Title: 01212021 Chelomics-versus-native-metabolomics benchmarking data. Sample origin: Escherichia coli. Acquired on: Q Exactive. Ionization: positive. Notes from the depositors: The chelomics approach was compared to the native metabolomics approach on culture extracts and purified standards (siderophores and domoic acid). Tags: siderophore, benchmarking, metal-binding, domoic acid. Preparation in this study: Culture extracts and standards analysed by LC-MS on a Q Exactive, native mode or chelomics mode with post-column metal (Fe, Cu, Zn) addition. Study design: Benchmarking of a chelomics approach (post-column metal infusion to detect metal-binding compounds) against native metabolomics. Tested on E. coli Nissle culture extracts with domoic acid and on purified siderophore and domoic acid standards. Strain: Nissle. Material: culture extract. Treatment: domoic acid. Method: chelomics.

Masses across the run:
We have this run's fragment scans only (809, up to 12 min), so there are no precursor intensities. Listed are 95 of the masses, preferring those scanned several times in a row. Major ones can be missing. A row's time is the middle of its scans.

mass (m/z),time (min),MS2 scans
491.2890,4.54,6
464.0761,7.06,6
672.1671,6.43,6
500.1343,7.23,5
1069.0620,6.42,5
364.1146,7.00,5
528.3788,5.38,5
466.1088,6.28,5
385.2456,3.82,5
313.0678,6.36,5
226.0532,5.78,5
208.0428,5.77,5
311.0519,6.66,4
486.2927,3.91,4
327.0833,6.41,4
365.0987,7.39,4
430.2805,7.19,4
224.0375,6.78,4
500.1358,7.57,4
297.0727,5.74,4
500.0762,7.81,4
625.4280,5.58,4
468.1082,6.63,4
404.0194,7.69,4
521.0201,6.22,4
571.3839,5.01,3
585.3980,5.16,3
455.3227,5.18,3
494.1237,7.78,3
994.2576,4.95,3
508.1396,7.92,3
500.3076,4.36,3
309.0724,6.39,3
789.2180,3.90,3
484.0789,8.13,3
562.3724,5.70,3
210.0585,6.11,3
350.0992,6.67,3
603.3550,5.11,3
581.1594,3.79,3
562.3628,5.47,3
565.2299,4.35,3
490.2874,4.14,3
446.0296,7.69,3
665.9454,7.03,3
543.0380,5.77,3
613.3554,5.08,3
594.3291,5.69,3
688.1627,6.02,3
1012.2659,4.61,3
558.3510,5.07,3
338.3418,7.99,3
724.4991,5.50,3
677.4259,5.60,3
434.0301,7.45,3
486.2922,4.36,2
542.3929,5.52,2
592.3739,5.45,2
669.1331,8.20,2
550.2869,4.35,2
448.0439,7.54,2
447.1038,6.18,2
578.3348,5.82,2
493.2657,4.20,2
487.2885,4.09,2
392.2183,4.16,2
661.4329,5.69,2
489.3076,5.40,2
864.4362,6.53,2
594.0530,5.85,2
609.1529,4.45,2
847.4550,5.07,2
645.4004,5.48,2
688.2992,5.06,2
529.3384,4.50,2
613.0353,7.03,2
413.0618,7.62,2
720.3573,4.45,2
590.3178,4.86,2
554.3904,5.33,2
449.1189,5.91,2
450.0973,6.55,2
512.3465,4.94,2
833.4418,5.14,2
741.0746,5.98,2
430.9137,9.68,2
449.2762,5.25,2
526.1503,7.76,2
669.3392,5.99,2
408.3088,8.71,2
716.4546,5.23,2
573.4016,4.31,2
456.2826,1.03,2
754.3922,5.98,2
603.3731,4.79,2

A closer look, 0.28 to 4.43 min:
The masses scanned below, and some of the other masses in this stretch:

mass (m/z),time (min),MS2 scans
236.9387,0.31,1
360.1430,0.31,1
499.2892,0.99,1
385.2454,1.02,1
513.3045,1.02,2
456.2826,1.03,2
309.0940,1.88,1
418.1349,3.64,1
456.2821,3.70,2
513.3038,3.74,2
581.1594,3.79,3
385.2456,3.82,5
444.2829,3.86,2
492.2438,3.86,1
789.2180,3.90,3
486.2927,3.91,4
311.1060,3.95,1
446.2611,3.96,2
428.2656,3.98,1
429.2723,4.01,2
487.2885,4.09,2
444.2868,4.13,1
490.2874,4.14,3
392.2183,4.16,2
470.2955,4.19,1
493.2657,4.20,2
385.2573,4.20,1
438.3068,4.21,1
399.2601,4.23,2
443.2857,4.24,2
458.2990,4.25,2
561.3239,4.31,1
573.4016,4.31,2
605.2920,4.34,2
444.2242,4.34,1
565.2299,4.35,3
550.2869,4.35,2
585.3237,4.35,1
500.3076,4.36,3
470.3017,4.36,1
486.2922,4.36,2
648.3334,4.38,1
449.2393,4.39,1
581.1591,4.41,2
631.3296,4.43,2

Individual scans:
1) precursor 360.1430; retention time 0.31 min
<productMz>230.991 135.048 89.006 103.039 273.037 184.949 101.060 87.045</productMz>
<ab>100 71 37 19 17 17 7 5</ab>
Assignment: By mass alone: 103.039 C4H7O3+, 101.060 C5H9O2+.

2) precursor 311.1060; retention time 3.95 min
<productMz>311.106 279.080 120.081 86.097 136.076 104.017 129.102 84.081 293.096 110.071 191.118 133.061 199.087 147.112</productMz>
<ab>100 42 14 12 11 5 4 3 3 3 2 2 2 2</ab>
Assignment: Tentative composition C14H19N2O4S+. This ion alone may not settle the call.
Assigned peaks:
  311.106 C14H19N2O4S+ precursor
  293.096 C14H17N2O3S+ (loss of H2O)
  279.080 C13H15N2O3S+ (loss of CH4O)
  199.087 C12H11N2O+
  191.118 C11H15N2O+ (loss of C3H4O3S)
  147.112 C6H15N2O2+ (loss of C8H4O2S)
  136.076 C8H10NO+ (loss of C6H9NO3S)
  133.061 C4H9N2O3+ (loss of C10H10OS)
  129.102 C6H13N2O+ (loss of C8H6O3S)
  120.081 C8H10N+ (loss of C6H9NO4S)
  104.017 C3H6NOS+
  86.097 C5H12N+
  84.081 C5H10N+

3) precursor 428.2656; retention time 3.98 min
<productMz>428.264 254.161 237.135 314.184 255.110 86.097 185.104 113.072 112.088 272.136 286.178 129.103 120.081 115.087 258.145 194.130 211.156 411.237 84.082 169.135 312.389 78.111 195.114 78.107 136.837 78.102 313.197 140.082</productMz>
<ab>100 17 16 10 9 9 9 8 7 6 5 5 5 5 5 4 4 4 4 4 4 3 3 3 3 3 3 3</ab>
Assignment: By mass alone: 169.135 C9H17N2O+, 140.082 C6H10N3O+, 129.103 C6H13N2O+, 120.081 C8H10N+, 115.087 C5H11N2O+, 113.072 C5H9N2O+, 86.097 C5H12N+, 84.082 C5H10N+. Commonly read as 120.081 (phenylalanine immonium), 86.097 (leucine or isoleucine immonium), 84.082 (lysine or pipecolate immonium), though other structures fit.

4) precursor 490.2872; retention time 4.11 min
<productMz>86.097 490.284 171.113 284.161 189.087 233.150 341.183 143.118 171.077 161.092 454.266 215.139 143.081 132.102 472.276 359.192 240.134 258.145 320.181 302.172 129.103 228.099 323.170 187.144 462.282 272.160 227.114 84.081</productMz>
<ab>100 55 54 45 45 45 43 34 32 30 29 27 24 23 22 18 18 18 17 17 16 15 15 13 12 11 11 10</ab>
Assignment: Candidate ion formulas, none certain: C21H40N5O8+ 0.31. Neutral losses: H2O to 472.276, 2 H2O to 454.266. By mass alone: 171.077 C7H11N2O3+, 161.092 C6H13N2O3+, 143.081 C6H11N2O2+, 86.097 C5H12N+, 84.081 C5H10N+. Commonly read as 86.097 (leucine or isoleucine immonium), though other structures fit.

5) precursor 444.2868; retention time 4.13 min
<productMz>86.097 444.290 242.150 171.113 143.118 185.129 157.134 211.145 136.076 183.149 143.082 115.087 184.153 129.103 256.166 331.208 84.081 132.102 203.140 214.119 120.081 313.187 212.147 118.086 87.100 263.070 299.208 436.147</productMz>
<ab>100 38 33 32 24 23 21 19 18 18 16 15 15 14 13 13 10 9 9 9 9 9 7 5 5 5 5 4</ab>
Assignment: Candidate ion formulas, none certain: C25H38N3O4+ 0.24. By mass alone: 143.082 C6H11N2O2+, 120.081 C8H10N+, 118.086 C5H12NO2+, 115.087 C5H11N2O+, 86.097 C5H12N+, 84.081 C5H10N+. Commonly read as 86.097 (leucine or isoleucine immonium), though other structures fit.

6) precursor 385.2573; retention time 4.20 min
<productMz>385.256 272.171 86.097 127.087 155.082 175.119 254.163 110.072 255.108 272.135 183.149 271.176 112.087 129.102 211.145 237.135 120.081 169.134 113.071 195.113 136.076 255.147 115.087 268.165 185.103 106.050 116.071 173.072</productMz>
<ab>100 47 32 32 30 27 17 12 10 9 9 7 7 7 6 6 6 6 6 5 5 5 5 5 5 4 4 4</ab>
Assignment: C17H33N6O4+; most likely C17H32N6O4 as [M+H]+. No structure assigned.
Assigned peaks:
  385.256 C17H33N6O4+ precursor
  272.135 C10H18N5O4+ (loss of C7H15N)
  271.176 C12H23N4O3+ (loss of C5H10N2O)
  268.165 C13H22N3O3+ (loss of C4H11N3O)
  255.147 C11H19N4O3+ (loss of C6H14N2O)
  255.108 C10H15N4O4+ (loss of C7H18N2)
  237.135 C11H17N4O2+ (loss of C6H16N2O2)
  211.145 C11H19N2O2+ (loss of C6H14N4O2)
  195.113 C10H15N2O2+ (loss of C7H18N4O2)
  185.103 C7H13N4O2+
  183.149 C10H19N2O+
  175.119 C6H15N4O2+
  173.072 C10H9N2O+
  169.134 C9H17N2O+
  155.082 C7H11N2O2+
  136.076 C8H10NO+
  129.102 C6H13N2O+
  127.087 C6H11N2O+
  120.081 C8H10N+
  116.071 C5H10NO2+
  115.087 C5H11N2O+
  113.071 C5H9N2O+
  112.087 C5H10N3+
  110.072 C5H8N3+
  106.050 C3H8NO3+
  86.097 C5H12N+

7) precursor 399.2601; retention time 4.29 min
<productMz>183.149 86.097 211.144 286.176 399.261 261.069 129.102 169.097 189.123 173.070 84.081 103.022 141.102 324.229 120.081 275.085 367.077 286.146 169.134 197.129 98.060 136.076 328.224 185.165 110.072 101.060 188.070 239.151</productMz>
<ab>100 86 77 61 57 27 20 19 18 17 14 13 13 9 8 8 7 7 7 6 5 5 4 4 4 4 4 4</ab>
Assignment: C19H35N4O5+; most likely C19H34N4O5 as [M+H]+. No structure assigned. Likely class: Polypeptides.
Assigned peaks:
  399.261 C19H35N4O5+ precursor
  328.224 C16H30N3O4+ (loss of C3H5NO)
  324.229 C17H30N3O3+ (loss of C2H5NO2)
  286.176 C13H24N3O4+ (loss of C6H11NO)
  239.151 C11H19N4O2+ (loss of C8H16O3)
  211.144 C11H19N2O2+ (loss of C8H16N2O3)
  197.129 C10H17N2O2+
  189.123 C8H17N2O3+
  185.165 C10H21N2O+
  183.149 C10H19N2O+
  173.070 C10H9N2O+
  169.134 C9H17N2O+
  169.097 C8H13N2O2+
  141.102 C7H13N2O+
  136.076 C8H10NO+
  129.102 C6H13N2O+
  120.081 C8H10N+
  110.072 C5H8N3+
  101.060 C5H9O2+
  98.060 C5H8NO+
  86.097 C5H12N+
  84.081 C5H10N+

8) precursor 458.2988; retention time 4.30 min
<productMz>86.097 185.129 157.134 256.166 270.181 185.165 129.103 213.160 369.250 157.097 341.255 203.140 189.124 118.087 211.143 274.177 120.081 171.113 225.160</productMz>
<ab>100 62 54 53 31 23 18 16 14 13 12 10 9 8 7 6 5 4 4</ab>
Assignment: C21H40N5O6+; most likely C21H39N5O6 as [M+H]+. No structure assigned. Likely class: Polypeptides.
Assigned peaks:
  369.250 C18H33N4O4+ (loss of C3H7NO2)
  341.255 C17H33N4O3+ (loss of C4H7NO3)
  274.177 C12H24N3O4+ (loss of C9H16N2O2)
  270.181 C13H24N3O3+ (loss of C8H16N2O3)
  256.166 C12H22N3O3+
  225.160 C12H21N2O2+
  213.160 C11H21N2O2+
  203.140 C9H19N2O3+
  189.124 C8H17N2O3+
  185.165 C10H21N2O+
  185.129 C9H17N2O2+
  171.113 C8H15N2O2+
  157.134 C8H17N2O+
  157.097 C7H13N2O2+
  129.103 C6H13N2O+
  120.081 C8H10N+
  118.087 C5H12NO2+
  86.097 C5H12N+

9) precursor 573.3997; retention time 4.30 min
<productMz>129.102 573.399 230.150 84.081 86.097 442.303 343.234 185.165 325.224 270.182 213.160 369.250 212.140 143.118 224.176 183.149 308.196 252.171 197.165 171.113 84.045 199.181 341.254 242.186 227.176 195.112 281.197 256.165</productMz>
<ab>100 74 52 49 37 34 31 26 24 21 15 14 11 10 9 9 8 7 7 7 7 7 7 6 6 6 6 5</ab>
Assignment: C27H53N6O7+; most likely C27H52N6O7 as [M+H]+. No structure assigned.
Assigned peaks:
  573.399 C27H53N6O7+ precursor
  442.303 C21H40N5O5+ (loss of C6H13NO2)
  369.250 C18H33N4O4+
  343.234 C16H31N4O4+
  341.254 C17H33N4O3+
  270.182 C13H24N3O3+
  252.171 C13H22N3O2+
  242.186 C12H24N3O2+
  230.150 C10H20N3O3+
  227.176 C12H23N2O2+
  224.176 C12H22N3O+
  213.160 C11H21N2O2+
  212.140 C10H18N3O2+
  199.181 C11H23N2O+
  197.165 C11H21N2O+
  195.112 C10H15N2O2+
  185.165 C10H21N2O+
  183.149 C10H19N2O+
  171.113 C8H15N2O2+
  143.118 C7H15N2O+
  129.102 C6H13N2O+
  86.097 C5H12N+
  84.081 C5H10N+
  84.045 C4H6NO+

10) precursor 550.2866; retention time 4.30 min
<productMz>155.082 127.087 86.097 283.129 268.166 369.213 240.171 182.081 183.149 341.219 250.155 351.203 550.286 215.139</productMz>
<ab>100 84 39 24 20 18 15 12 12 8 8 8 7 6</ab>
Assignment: C26H40N5O8+; most likely C26H39N5O8 as [M+H]+. No structure assigned.
Assigned peaks:
  550.286 C26H40N5O8+ precursor
  369.213 C17H29N4O5+ (loss of C9H11NO3)
  283.129 C13H19N2O5+
  268.166 C13H22N3O3+
  250.155 C13H20N3O2+
  240.171 C12H22N3O2+
  215.139 C10H19N2O3+
  183.149 C10H19N2O+
  182.081 C9H12NO3+
  155.082 C7H11N2O2+
  127.087 C6H11N2O+
  86.097 C5H12N+

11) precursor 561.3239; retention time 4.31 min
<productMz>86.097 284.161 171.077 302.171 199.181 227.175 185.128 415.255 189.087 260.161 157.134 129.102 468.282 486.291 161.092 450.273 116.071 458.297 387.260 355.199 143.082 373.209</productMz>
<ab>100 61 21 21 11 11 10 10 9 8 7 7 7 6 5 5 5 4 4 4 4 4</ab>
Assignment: C24H45N6O9+; most likely C24H44N6O9 as [M+H]+. No structure assigned.
Assigned peaks:
  486.291 C22H40N5O7+ (loss of C2H5NO2)
  468.282 C22H38N5O6+ (loss of C2H7NO3)
  458.297 C21H40N5O6+ (loss of C3H5NO3)
  415.255 C19H35N4O6+ (loss of C5H10N2O3)
  387.260 C18H35N4O5+ (loss of C6H10N2O4)
  373.209 C16H29N4O6+ (loss of C8H16N2O3)
  302.171 C13H24N3O5+
  284.161 C13H22N3O4+
  260.161 C11H22N3O4+
  227.175 C12H23N2O2+
  199.181 C11H23N2O+
  189.087 C7H13N2O4+
  185.128 C9H17N2O2+
  171.077 C7H11N2O3+
  161.092 C6H13N2O3+
  157.134 C8H17N2O+
  143.082 C6H11N2O2+
  129.102 C6H13N2O+
  116.071 C5H10NO2+
  86.097 C5H12N+

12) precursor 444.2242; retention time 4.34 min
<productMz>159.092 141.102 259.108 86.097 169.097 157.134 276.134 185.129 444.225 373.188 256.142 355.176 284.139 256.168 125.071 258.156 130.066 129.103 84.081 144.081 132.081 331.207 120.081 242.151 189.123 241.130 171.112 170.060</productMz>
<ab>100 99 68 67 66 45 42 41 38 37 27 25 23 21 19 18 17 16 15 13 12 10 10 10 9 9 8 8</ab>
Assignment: C22H30N5O5+; most likely C22H29N5O5 as [M+H]+. No structure assigned.
Candidates for C22H29N5O5 [M+H]+, with the chance of each:
  CC(N)C(=O)N1CCCC1C(=O)NC(Cc1c[nH]c2ccccc12)C(=O)NC(C)C(=O)O (in silico) (0.21)
  not listed (0.79)
Assigned peaks:
  444.225 C22H30N5O5+ precursor
  373.188 C19H25N4O4+ (loss of C3H5NO)
  355.176 C19H23N4O3+ (loss of C3H7NO2)
  284.139 C16H18N3O2+ (loss of C6H12N2O3)
  276.134 C14H18N3O3+ (loss of C8H12N2O2)
  259.108 C14H15N2O3+ (loss of C8H15N3O2)
  258.156 C10H20N5O3+ (loss of C12H10O2)
  242.151 C11H20N3O3+
  241.130 C10H17N4O3+
  189.123 C8H17N2O3+
  185.129 C9H17N2O2+
  171.112 C8H15N2O2+
  170.060 C11H8NO+
  169.097 C8H13N2O2+
  159.092 C10H11N2+
  157.134 C8H17N2O+
  144.081 C10H10N+
  141.102 C7H13N2O+
  132.081 C9H10N+
  130.066 C9H8N+
  129.103 C6H13N2O+
  125.071 C6H9N2O+
  120.081 C8H10N+
  86.097 C5H12N+
  84.081 C5H10N+

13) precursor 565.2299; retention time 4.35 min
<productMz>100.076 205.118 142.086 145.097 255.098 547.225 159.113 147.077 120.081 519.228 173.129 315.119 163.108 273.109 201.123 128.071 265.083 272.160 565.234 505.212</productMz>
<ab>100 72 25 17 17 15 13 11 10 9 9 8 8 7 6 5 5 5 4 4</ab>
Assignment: Ion C32H32F3N2O4+; neutral C32H31F3N2O4, RDBE 17; structure open.
Assigned peaks:
  565.234 C32H32F3N2O4+ precursor
  547.225 C32H30F3N2O3+ (loss of H2O)
  519.228 C31H30F3N2O2+ (loss of CH2O2)
  505.212 C30H28F3N2O2+ (loss of C2H4O2)
  255.098 C17H13F2+
  205.118 C8H17N2O4+
  201.123 C9H17N2O3+
  173.129 C8H17N2O2+
  163.108 C6H15N2O3+
  159.113 C7H15N2O2+
  147.077 C5H11N2O3+
  145.097 C6H13N2O2+
  142.086 C7H12NO2+
  128.071 C6H10NO2+
  120.081 C8H10N+
  100.076 C5H10NO+

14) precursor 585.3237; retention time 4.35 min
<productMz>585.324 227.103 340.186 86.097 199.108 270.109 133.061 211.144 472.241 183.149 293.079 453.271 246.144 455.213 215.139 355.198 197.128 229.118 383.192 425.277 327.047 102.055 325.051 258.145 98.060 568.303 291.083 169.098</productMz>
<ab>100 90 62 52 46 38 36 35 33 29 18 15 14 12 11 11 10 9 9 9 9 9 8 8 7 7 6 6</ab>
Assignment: C26H45N6O9+; most likely C26H44N6O9 as [M+H]+. No structure assigned.
Candidates for C26H44N6O9 [M+H]+, with the chance of each:
  CCC(C)C(N)C(=O)N1CCCC1C(=O)NC(CCC(=O)O)C(=O)NC(C(=O)NC(CC(N)=O)C(=O)O)C(C)CC (in silico) (0.11)
  CCC(C)C(N)C(=O)N1CCCC1C(=O)NC(CCC(=O)O)C(=O)NC(CC(C)C)C(=O)NC(CC(N)=O)C(=O)O (in silico) (0.04)
  not listed (0.85)
Assigned peaks:
  585.324 C26H45N6O9+ precursor
  472.241 C20H34N5O8+ (loss of C6H11NO)
  455.213 C20H31N4O8+ (loss of C6H14N2O)
  453.271 C22H37N4O6+ (loss of C4H8N2O3)
  383.192 C17H27N4O6+
  340.186 C16H26N3O5+
  327.047 C12H11N2O9+
  270.109 C11H16N3O5+
  258.145 C11H20N3O4+
  227.103 C10H15N2O4+
  215.139 C10H19N2O3+
  211.144 C11H19N2O2+
  199.108 C9H15N2O3+
  197.128 C10H17N2O2+
  183.149 C10H19N2O+
  169.098 C8H13N2O2+
  133.061 C4H9N2O3+
  102.055 C4H8NO2+
  98.060 C5H8NO+
  86.097 C5H12N+

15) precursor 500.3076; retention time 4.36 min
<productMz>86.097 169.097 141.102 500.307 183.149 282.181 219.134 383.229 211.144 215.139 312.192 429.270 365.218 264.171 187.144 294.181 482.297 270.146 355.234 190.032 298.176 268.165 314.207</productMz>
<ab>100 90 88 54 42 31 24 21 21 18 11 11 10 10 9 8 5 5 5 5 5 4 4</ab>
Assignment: C23H42N5O7+; most likely C23H41N5O7 as [M+H]+. No structure assigned. Likely class: Polypeptides.
Assigned peaks:
  500.307 C23H42N5O7+ precursor
  482.297 C23H40N5O6+ (loss of H2O)
  429.270 C20H37N4O6+ (loss of C3H5NO)
  383.229 C18H31N4O5+ (loss of C5H11NO2)
  365.218 C18H29N4O4+ (loss of C5H13NO3)
  355.234 C17H31N4O4+ (loss of C6H11NO3)
  314.207 C15H28N3O4+ (loss of C8H14N2O3)
  312.192 C15H26N3O4+ (loss of C8H16N2O3)
  298.176 C14H24N3O4+
  294.181 C15H24N3O3+
  282.181 C14H24N3O3+
  270.146 C12H20N3O4+
  268.165 C13H22N3O3+
  264.171 C14H22N3O2+
  219.134 C9H19N2O4+
  215.139 C10H19N2O3+
  211.144 C11H19N2O2+
  187.144 C9H19N2O2+
  183.149 C10H19N2O+
  169.097 C8H13N2O2+
  141.102 C7H13N2O+
  86.097 C5H12N+

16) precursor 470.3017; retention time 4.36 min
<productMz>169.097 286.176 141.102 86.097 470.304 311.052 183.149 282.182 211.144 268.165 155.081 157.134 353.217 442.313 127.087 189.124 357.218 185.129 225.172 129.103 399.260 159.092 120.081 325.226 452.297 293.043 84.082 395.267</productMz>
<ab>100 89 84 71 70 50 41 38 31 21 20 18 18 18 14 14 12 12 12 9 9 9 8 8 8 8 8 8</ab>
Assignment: Candidate ion formulas, none certain: C27H40N3O4+ 0.14. By mass alone: 159.092 C10H11N2+, 129.103 C6H13N2O+, 127.087 C6H11N2O+, 120.081 C8H10N+, 86.097 C5H12N+, 84.082 C5H10N+. Commonly read as 86.097 (leucine or isoleucine immonium), though other structures fit.

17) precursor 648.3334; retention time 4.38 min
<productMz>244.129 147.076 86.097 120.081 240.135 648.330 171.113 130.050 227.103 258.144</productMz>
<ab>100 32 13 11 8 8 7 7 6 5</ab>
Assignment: Composition C30H46N7O9+; not identified further.
Assigned peaks:
  648.330 C30H46N7O9+ precursor
  244.129 C10H18N3O4+
  240.135 C11H18N3O3+
  227.103 C10H15N2O4+
  171.113 C8H15N2O2+
  147.076 C5H11N2O3+
  130.050 C5H8NO3+
  120.081 C8H10N+
  86.097 C5H12N+

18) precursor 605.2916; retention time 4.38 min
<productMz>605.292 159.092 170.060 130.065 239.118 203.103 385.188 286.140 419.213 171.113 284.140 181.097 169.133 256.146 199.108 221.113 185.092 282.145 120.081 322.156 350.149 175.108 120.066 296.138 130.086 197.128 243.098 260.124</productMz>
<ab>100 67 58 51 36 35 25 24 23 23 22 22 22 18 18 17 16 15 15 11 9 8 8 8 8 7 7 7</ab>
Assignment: C28H41N6O9+; most likely C28H40N6O9 as [M+H]+. No structure assigned.
Candidates for C28H40N6O9 [M+H]+, with the chance of each:
  CC(O)C(NC(=O)C(NC(=O)C(NC(=O)C1CCCN1C(=O)C(N)Cc1c[nH]c2ccccc12)C(C)O)C(C)O)C(=O)O (in silico) (0.21)
  not listed (0.79)
Assigned peaks:
  605.292 C28H41N6O9+ precursor
  419.213 C17H31N4O8+ (loss of C11H10N2O)
  322.156 C19H20N3O2+
  286.140 C12H20N3O5+
  284.140 C16H18N3O2+
  282.145 C13H20N3O4+
  260.124 C10H18N3O5+
  256.146 C15H18N3O+
  239.118 C15H15N2O+
  221.113 C8H17N2O5+
  203.103 C8H15N2O4+
  199.108 C9H15N2O3+
  197.128 C10H17N2O2+
  185.092 C8H13N2O3+
  181.097 C9H13N2O2+
  175.108 C7H15N2O3+
  171.113 C8H15N2O2+
  170.060 C11H8NO+
  169.133 C9H17N2O+
  159.092 C10H11N2+
  130.086 C6H12NO2+
  130.065 C9H8N+
  120.081 C8H10N+
  120.066 C4H10NO3+

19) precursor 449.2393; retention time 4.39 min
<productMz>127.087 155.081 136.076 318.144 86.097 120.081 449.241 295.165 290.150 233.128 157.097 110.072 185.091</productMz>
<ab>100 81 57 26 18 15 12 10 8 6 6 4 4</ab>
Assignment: C22H33N4O6+; most likely C22H32N4O6 as [M+H]+. No structure assigned.
Candidates for C22H32N4O6 [M+H]+, with the chance of each:
  CCC(C)C(NC(=O)C(Cc1ccc(O)cc1)NC(=O)C1CCCN1C(=O)CN)C(=O)O (in silico) (0.09)
  CC(C)CC(NC(=O)C(Cc1ccc(O)cc1)NC(=O)C1CCCN1C(=O)CN)C(=O)O (in silico) (0.06)
  not listed (0.85)
Assigned peaks:
  449.241 C22H33N4O6+ precursor
  318.144 C16H20N3O4+ (loss of C6H13NO2)
  295.165 C15H23N2O4+ (loss of C7H10N2O2)
  290.150 C15H20N3O3+ (loss of C7H13NO3)
  233.128 C13H17N2O2+
  157.097 C7H13N2O2+
  155.081 C7H11N2O2+
  136.076 C8H10NO+
  127.087 C6H11N2O+
  120.081 C8H10N+
  110.072 C5H8N3+
  86.097 C5H12N+

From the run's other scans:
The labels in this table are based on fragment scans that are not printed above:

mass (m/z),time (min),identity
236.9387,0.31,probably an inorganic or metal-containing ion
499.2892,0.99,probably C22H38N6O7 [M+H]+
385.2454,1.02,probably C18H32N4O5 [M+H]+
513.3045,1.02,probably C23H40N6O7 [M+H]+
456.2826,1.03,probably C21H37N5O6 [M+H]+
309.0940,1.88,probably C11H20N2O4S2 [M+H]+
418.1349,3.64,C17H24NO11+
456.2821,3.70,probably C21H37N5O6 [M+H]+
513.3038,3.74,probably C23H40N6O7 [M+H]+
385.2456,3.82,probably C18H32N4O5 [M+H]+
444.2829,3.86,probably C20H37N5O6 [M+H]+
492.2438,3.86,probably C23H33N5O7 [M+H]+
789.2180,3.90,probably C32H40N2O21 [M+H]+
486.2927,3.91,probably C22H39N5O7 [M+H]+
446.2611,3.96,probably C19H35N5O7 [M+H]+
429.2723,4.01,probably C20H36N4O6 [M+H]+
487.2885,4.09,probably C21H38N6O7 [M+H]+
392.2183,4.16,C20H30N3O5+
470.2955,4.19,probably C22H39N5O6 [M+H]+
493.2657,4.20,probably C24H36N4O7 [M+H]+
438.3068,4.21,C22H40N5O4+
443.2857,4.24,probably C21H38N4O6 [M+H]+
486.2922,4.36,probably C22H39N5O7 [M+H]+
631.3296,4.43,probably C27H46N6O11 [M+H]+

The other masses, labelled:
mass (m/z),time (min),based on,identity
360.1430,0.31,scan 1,unknown
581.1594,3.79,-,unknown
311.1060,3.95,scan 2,tentatively C14H19N2O4S+
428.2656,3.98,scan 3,unknown
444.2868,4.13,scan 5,unknown
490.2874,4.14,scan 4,unknown
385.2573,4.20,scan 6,probably C17H32N6O4 [M+H]+
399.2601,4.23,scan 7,probably C19H34N4O5 [M+H]+
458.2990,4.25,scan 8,probably C21H39N5O6 [M+H]+
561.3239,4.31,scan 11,probably C24H44N6O9 [M+H]+
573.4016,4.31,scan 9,probably C27H52N6O7 [M+H]+
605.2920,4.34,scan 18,probably C28H40N6O9 [M+H]+
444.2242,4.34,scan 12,probably C22H29N5O5 [M+H]+
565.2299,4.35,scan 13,C32H32F3N2O4+
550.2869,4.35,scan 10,probably C26H39N5O8 [M+H]+
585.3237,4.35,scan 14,probably C26H44N6O9 [M+H]+
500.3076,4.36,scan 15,probably C23H41N5O7 [M+H]+
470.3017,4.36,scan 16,unknown
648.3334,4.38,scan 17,C30H46N7O9+
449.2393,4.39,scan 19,probably C22H32N4O6 [M+H]+
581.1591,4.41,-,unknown